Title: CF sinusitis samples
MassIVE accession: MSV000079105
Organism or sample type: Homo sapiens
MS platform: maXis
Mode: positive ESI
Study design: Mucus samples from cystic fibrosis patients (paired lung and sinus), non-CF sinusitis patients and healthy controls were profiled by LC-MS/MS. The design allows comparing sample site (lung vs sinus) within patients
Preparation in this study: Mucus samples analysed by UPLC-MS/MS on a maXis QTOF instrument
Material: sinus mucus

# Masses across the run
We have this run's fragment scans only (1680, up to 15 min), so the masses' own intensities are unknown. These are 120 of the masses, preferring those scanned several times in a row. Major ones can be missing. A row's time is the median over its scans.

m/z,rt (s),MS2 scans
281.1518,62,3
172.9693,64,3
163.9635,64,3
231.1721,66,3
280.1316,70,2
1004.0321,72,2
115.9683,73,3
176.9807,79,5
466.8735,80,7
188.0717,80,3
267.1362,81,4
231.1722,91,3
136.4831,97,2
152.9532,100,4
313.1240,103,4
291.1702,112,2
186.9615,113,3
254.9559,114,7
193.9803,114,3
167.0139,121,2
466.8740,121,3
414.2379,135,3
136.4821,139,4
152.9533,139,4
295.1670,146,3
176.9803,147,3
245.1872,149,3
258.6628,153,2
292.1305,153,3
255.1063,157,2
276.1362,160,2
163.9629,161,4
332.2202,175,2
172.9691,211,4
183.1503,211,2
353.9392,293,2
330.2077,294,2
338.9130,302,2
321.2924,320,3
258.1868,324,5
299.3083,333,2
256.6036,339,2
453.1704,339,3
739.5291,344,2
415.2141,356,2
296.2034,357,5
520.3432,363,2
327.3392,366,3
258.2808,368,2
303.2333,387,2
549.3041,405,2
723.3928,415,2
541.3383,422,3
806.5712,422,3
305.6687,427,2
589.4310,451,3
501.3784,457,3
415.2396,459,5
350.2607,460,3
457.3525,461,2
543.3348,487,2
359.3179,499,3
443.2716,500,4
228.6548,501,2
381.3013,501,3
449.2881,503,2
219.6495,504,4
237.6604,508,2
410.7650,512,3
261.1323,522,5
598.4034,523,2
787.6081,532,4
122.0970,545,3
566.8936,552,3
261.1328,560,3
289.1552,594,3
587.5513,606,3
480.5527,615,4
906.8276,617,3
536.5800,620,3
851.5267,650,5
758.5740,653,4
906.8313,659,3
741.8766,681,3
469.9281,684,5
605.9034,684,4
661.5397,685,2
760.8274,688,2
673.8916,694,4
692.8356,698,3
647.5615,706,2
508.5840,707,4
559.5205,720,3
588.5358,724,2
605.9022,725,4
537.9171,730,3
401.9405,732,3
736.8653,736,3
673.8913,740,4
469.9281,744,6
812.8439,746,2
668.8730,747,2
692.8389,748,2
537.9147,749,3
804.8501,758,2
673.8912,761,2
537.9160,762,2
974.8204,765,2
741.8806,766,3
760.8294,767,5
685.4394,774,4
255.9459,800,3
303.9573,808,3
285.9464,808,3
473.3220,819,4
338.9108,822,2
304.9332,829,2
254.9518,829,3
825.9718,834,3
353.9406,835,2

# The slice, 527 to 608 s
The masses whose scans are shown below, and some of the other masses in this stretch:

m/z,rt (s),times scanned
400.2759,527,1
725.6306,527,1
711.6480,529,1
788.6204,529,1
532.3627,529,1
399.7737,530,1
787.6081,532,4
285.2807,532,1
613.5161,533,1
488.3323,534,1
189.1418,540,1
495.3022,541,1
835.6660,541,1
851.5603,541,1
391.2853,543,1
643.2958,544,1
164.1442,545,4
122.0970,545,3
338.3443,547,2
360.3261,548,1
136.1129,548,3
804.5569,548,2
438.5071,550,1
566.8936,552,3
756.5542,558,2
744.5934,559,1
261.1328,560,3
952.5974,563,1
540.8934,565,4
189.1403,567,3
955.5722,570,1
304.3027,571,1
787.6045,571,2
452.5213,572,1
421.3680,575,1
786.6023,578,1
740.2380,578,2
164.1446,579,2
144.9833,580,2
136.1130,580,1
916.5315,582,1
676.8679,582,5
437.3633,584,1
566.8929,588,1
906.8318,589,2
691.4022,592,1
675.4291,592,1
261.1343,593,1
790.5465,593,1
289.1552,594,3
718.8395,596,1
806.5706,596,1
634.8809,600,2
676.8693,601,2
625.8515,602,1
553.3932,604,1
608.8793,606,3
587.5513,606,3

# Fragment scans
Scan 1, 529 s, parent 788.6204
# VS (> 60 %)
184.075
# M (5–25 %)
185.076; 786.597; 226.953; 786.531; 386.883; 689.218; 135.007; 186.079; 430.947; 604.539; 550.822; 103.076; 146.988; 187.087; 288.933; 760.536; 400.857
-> Probably PC 36:1, C44H86NO8P, as [M+H]+.
Peaks: m/z 103.076 C5H11O2+; m/z 184.075 C5H15NO4P+

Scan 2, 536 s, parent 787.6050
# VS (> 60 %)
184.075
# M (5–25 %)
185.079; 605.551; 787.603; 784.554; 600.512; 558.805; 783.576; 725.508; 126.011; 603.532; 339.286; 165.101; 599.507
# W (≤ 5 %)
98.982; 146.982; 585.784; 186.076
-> Tentative composition C44H85NO8P+. The selected precursor is its M+1 isotope peak.

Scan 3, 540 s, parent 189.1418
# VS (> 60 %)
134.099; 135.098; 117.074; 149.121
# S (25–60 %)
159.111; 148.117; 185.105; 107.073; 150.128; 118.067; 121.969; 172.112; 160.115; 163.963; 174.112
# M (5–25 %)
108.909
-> Formula: undetermined. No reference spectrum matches.

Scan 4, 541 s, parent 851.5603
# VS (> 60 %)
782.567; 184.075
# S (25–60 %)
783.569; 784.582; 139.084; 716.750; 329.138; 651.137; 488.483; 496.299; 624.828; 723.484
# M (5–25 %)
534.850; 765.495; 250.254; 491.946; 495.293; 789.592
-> Tentative composition C46H80N2O10P+.

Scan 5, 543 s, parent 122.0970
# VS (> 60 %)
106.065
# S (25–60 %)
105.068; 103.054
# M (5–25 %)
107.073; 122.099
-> Likely formula C8H11N ([M+H]+, ion C8H12N+).
Peaks: m/z 106.065 C7H8N+ loss of CH4; m/z 107.073 C7H9N+•
Chance of each structure for C8H11N [M+H]+: N,N-Dimethylaniline, CN(C)c1ccccc1, p=0.45; not listed, p=0.55

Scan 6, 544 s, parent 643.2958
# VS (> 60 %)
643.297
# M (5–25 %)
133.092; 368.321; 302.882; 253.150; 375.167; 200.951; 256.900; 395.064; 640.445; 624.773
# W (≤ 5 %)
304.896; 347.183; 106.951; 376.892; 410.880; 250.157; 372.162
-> Ion formula C33H50NaO7P2+; adduct and structure open. This ion alone may not settle the call.

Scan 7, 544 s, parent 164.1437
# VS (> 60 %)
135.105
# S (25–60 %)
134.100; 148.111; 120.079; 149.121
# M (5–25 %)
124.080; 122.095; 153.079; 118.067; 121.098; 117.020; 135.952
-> Tentative composition C11H18N+. A better scan would help confirm this.

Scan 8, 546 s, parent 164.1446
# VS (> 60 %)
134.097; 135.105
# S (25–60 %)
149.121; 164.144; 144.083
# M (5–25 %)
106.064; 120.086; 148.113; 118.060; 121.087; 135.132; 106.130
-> Likely formula C11H17N ([M+H]+, ion C11H18N+). Class: Pyridines and derivatives.
Peaks: m/z 134.097 C9H12N+ loss of C2H6; m/z 135.105 C9H13N+•; m/z 148.113 C10H14N+ loss of CH4; m/z 149.121 C10H15N+•; m/z 164.144 precursor

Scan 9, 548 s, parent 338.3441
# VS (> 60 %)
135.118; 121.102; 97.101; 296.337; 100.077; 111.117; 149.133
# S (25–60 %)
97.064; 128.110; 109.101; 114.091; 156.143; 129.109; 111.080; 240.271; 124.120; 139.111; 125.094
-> Probably FA 22:1 amide, C22H43NO, as [M+H]+.

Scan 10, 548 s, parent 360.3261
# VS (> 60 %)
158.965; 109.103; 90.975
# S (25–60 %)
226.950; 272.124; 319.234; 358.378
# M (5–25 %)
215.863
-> Comes out with scan 9, and the two masses fit one molecule, C22H43NO, as [M+H]+ there and [M+Na]+ here. So this ion is probably C22H43NNaO+.

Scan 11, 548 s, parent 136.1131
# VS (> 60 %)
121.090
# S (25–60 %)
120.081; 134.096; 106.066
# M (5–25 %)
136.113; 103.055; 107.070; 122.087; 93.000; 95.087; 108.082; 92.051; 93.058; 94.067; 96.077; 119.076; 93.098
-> Ion formula C9H14N+; adduct and structure open. Class: Pyridines and derivatives.
Peaks: m/z 92.051 C6H6N+ loss of C3H8; m/z 93.058 C6H7N+•; m/z 95.087 C7H11+ loss of C2H3N; m/z 106.066 C7H8N+ loss of C2H6; m/z 108.082 C7H10N+ loss of C2H4; m/z 120.081 C8H10N+ loss of CH4; m/z 121.090 C8H11N+•; m/z 136.113 precursor

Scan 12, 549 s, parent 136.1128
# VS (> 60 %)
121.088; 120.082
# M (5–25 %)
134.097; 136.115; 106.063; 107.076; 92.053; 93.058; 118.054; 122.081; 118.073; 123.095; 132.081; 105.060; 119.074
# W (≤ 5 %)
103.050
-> Ion formula C9H14N+; adduct and structure open. Class: Pyridines and derivatives. A better scan would help confirm this.
Peaks: m/z 93.058 C6H7N+•; m/z 120.082 C8H10N+ loss of CH4; m/z 121.088 C8H11N+•

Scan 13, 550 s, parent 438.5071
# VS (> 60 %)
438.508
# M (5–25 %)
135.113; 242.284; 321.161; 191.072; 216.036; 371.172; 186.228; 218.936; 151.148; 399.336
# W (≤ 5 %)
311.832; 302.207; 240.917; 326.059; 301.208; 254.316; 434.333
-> Tentative composition C30H64N+. A better scan would help confirm this.

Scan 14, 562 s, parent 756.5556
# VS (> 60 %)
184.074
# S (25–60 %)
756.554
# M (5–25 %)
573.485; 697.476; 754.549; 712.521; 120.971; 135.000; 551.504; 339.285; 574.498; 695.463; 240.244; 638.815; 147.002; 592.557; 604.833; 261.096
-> [M+H]+ of PC 34:3, C42H78NO8P (rule-based lipid annotation).
Peaks: m/z 184.074 C5H15NO4P+; m/z 551.504 C35H67O4+

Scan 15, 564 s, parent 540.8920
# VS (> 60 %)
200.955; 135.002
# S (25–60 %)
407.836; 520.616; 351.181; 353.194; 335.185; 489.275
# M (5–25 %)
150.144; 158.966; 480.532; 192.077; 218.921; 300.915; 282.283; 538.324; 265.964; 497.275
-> Ranked ion formulas (unconfirmed): C11H11BrKN4O12S+ 0.30. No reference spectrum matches.

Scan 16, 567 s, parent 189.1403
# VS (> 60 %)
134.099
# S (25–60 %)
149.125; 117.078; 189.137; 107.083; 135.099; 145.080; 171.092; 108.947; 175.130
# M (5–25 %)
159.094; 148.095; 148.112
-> Ion formula C12H17N2+; adduct and structure open. A better scan would help confirm this. Some main peaks are unassigned, so the spectrum may be mixed.

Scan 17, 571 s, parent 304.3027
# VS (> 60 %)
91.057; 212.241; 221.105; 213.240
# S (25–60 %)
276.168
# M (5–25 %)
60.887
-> Ion formula C21H38N+; adduct and structure open. A better scan would help confirm this. Some main peaks are unassigned, so the spectrum may be mixed.

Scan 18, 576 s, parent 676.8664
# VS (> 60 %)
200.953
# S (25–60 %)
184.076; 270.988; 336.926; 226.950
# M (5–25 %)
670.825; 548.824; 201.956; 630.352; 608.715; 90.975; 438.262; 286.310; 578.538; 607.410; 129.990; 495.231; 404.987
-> Likely inorganic or metal-containing ion.

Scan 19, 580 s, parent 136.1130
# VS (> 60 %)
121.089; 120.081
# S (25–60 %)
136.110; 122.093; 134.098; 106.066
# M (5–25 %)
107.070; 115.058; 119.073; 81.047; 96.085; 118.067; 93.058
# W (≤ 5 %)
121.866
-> Ion formula C9H14N+; adduct and structure open. Class: Pyridines and derivatives.
Peaks: m/z 106.066 C7H8N+ loss of C2H6; m/z 120.081 C8H10N+ loss of CH4; m/z 121.089 C8H11N+•

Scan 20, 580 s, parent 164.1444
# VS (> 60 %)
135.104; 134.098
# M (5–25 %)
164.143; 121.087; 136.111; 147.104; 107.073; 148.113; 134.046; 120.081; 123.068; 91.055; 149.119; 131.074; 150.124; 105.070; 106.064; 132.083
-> Likely formula C11H17N ([M+H]+, ion C11H18N+). A better scan would help confirm this.
Peaks: m/z 91.055 C7H7+ loss of C4H11N; m/z 105.070 C8H9+ loss of C3H9N; m/z 107.073 C7H9N+•; m/z 120.081 C8H10N+ loss of C3H8; m/z 134.098 C9H12N+ loss of C2H6; m/z 135.104 C9H13N+•; m/z 148.113 C10H14N+ loss of CH4; m/z 164.143 precursor

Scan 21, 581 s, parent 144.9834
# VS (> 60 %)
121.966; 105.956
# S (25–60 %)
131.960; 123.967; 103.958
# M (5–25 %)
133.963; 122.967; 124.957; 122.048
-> Likely inorganic or metal-containing ion.

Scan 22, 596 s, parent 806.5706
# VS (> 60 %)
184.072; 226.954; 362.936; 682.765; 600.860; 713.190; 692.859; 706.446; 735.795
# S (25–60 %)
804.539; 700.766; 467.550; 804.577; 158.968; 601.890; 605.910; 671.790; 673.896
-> Tentative composition C44H82NNaO8P+. This ion alone may not settle the call. Some main peaks are unassigned, so the spectrum may be mixed.

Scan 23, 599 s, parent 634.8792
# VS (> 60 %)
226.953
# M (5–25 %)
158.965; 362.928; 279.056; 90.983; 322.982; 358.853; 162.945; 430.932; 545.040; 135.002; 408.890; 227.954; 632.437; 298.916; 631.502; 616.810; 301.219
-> Likely salt cluster ion.

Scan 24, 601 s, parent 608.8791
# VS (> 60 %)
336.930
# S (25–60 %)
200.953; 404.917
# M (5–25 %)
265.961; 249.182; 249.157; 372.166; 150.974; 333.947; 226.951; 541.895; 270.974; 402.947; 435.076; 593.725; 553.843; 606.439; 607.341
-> Likely inorganic or metal-containing ion.

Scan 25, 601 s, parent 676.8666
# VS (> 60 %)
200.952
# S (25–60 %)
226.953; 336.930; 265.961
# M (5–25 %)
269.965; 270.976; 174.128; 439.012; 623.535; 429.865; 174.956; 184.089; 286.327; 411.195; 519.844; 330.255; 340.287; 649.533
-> Likely inorganic or metal-containing ion.

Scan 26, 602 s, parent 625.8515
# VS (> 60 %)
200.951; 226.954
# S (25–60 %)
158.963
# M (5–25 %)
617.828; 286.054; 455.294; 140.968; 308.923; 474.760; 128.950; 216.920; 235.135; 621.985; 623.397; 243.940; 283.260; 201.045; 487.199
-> Likely inorganic or metal-containing ion.

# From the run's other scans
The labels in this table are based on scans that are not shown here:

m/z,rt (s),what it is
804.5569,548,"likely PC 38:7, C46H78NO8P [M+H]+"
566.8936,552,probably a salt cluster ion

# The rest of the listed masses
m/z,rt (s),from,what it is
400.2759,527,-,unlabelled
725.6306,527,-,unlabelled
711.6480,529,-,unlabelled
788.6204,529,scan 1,"likely PC 36:1, C44H86NO8P [M+H]+"
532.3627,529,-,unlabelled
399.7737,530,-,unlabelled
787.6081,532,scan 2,perhaps an isotope peak of C44H85NO8P+
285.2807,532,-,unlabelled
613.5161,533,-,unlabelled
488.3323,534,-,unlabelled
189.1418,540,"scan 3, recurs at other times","unlabelled (perhaps background, or a peak's tail)"
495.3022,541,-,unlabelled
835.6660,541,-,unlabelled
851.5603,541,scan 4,tentatively C46H80N2O10P+
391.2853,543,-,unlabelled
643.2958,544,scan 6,probably C33H50NaO7P2+
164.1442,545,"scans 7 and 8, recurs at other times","probably C11H17N [M+H]+ (perhaps background, or a peak's tail)"
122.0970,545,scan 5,probably C8H11N [M+H]+
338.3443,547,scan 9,"likely FA 22:1 amide, C22H43NO [M+H]+, usually a lab contaminant"
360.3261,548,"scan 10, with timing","probably [M+Na]+ of the molecule that gives 338.3443 (likely FA 22:1 amide), usually a lab contaminant"
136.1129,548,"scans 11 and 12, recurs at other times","C9H14N+ (perhaps background, or a peak's tail)"
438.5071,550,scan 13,tentatively C30H64N+
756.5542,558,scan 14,"PC 34:3, C42H78NO8P [M+H]+"
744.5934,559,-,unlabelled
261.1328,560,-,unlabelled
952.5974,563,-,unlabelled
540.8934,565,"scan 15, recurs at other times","unlabelled (perhaps background, or a peak's tail)"
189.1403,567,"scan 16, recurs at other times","probably C12H17N2+ (the spectrum may be mixed) (perhaps background, or a peak's tail)"
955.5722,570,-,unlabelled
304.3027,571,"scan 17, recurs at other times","probably C21H38N+ (the spectrum may be mixed) (perhaps background, or a peak's tail)"
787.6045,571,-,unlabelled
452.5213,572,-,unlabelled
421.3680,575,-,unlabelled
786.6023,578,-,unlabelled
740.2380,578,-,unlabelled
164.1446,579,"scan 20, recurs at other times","probably C11H17N [M+H]+ (perhaps background, or a peak's tail)"
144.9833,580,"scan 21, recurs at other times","probably an inorganic or metal-containing ion (perhaps background, or a peak's tail)"
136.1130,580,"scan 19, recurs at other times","C9H14N+ (perhaps background, or a peak's tail)"
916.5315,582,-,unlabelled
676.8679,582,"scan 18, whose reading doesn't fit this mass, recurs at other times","unlabelled (perhaps background, or a peak's tail)"
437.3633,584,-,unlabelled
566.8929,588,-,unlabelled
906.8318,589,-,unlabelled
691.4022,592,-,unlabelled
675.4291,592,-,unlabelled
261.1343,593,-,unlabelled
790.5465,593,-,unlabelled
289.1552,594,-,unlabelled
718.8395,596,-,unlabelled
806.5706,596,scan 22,tentatively C44H82NNaO8P+ (the spectrum may be mixed)
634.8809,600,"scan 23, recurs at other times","probably a salt cluster ion (perhaps background, or a peak's tail)"
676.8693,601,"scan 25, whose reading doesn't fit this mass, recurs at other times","unlabelled (perhaps background, or a peak's tail)"
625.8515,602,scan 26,probably an inorganic or metal-containing ion
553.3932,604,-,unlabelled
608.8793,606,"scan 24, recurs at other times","probably an inorganic or metal-containing ion (perhaps background, or a peak's tail)"
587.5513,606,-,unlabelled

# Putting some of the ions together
- At 547 s, 2 masses probably come from one molecule, likely FA 22:1 amide (C22H43NO), usually a lab contaminant: 338.3443 [M+H]+ and 360.3261 [M+Na]+.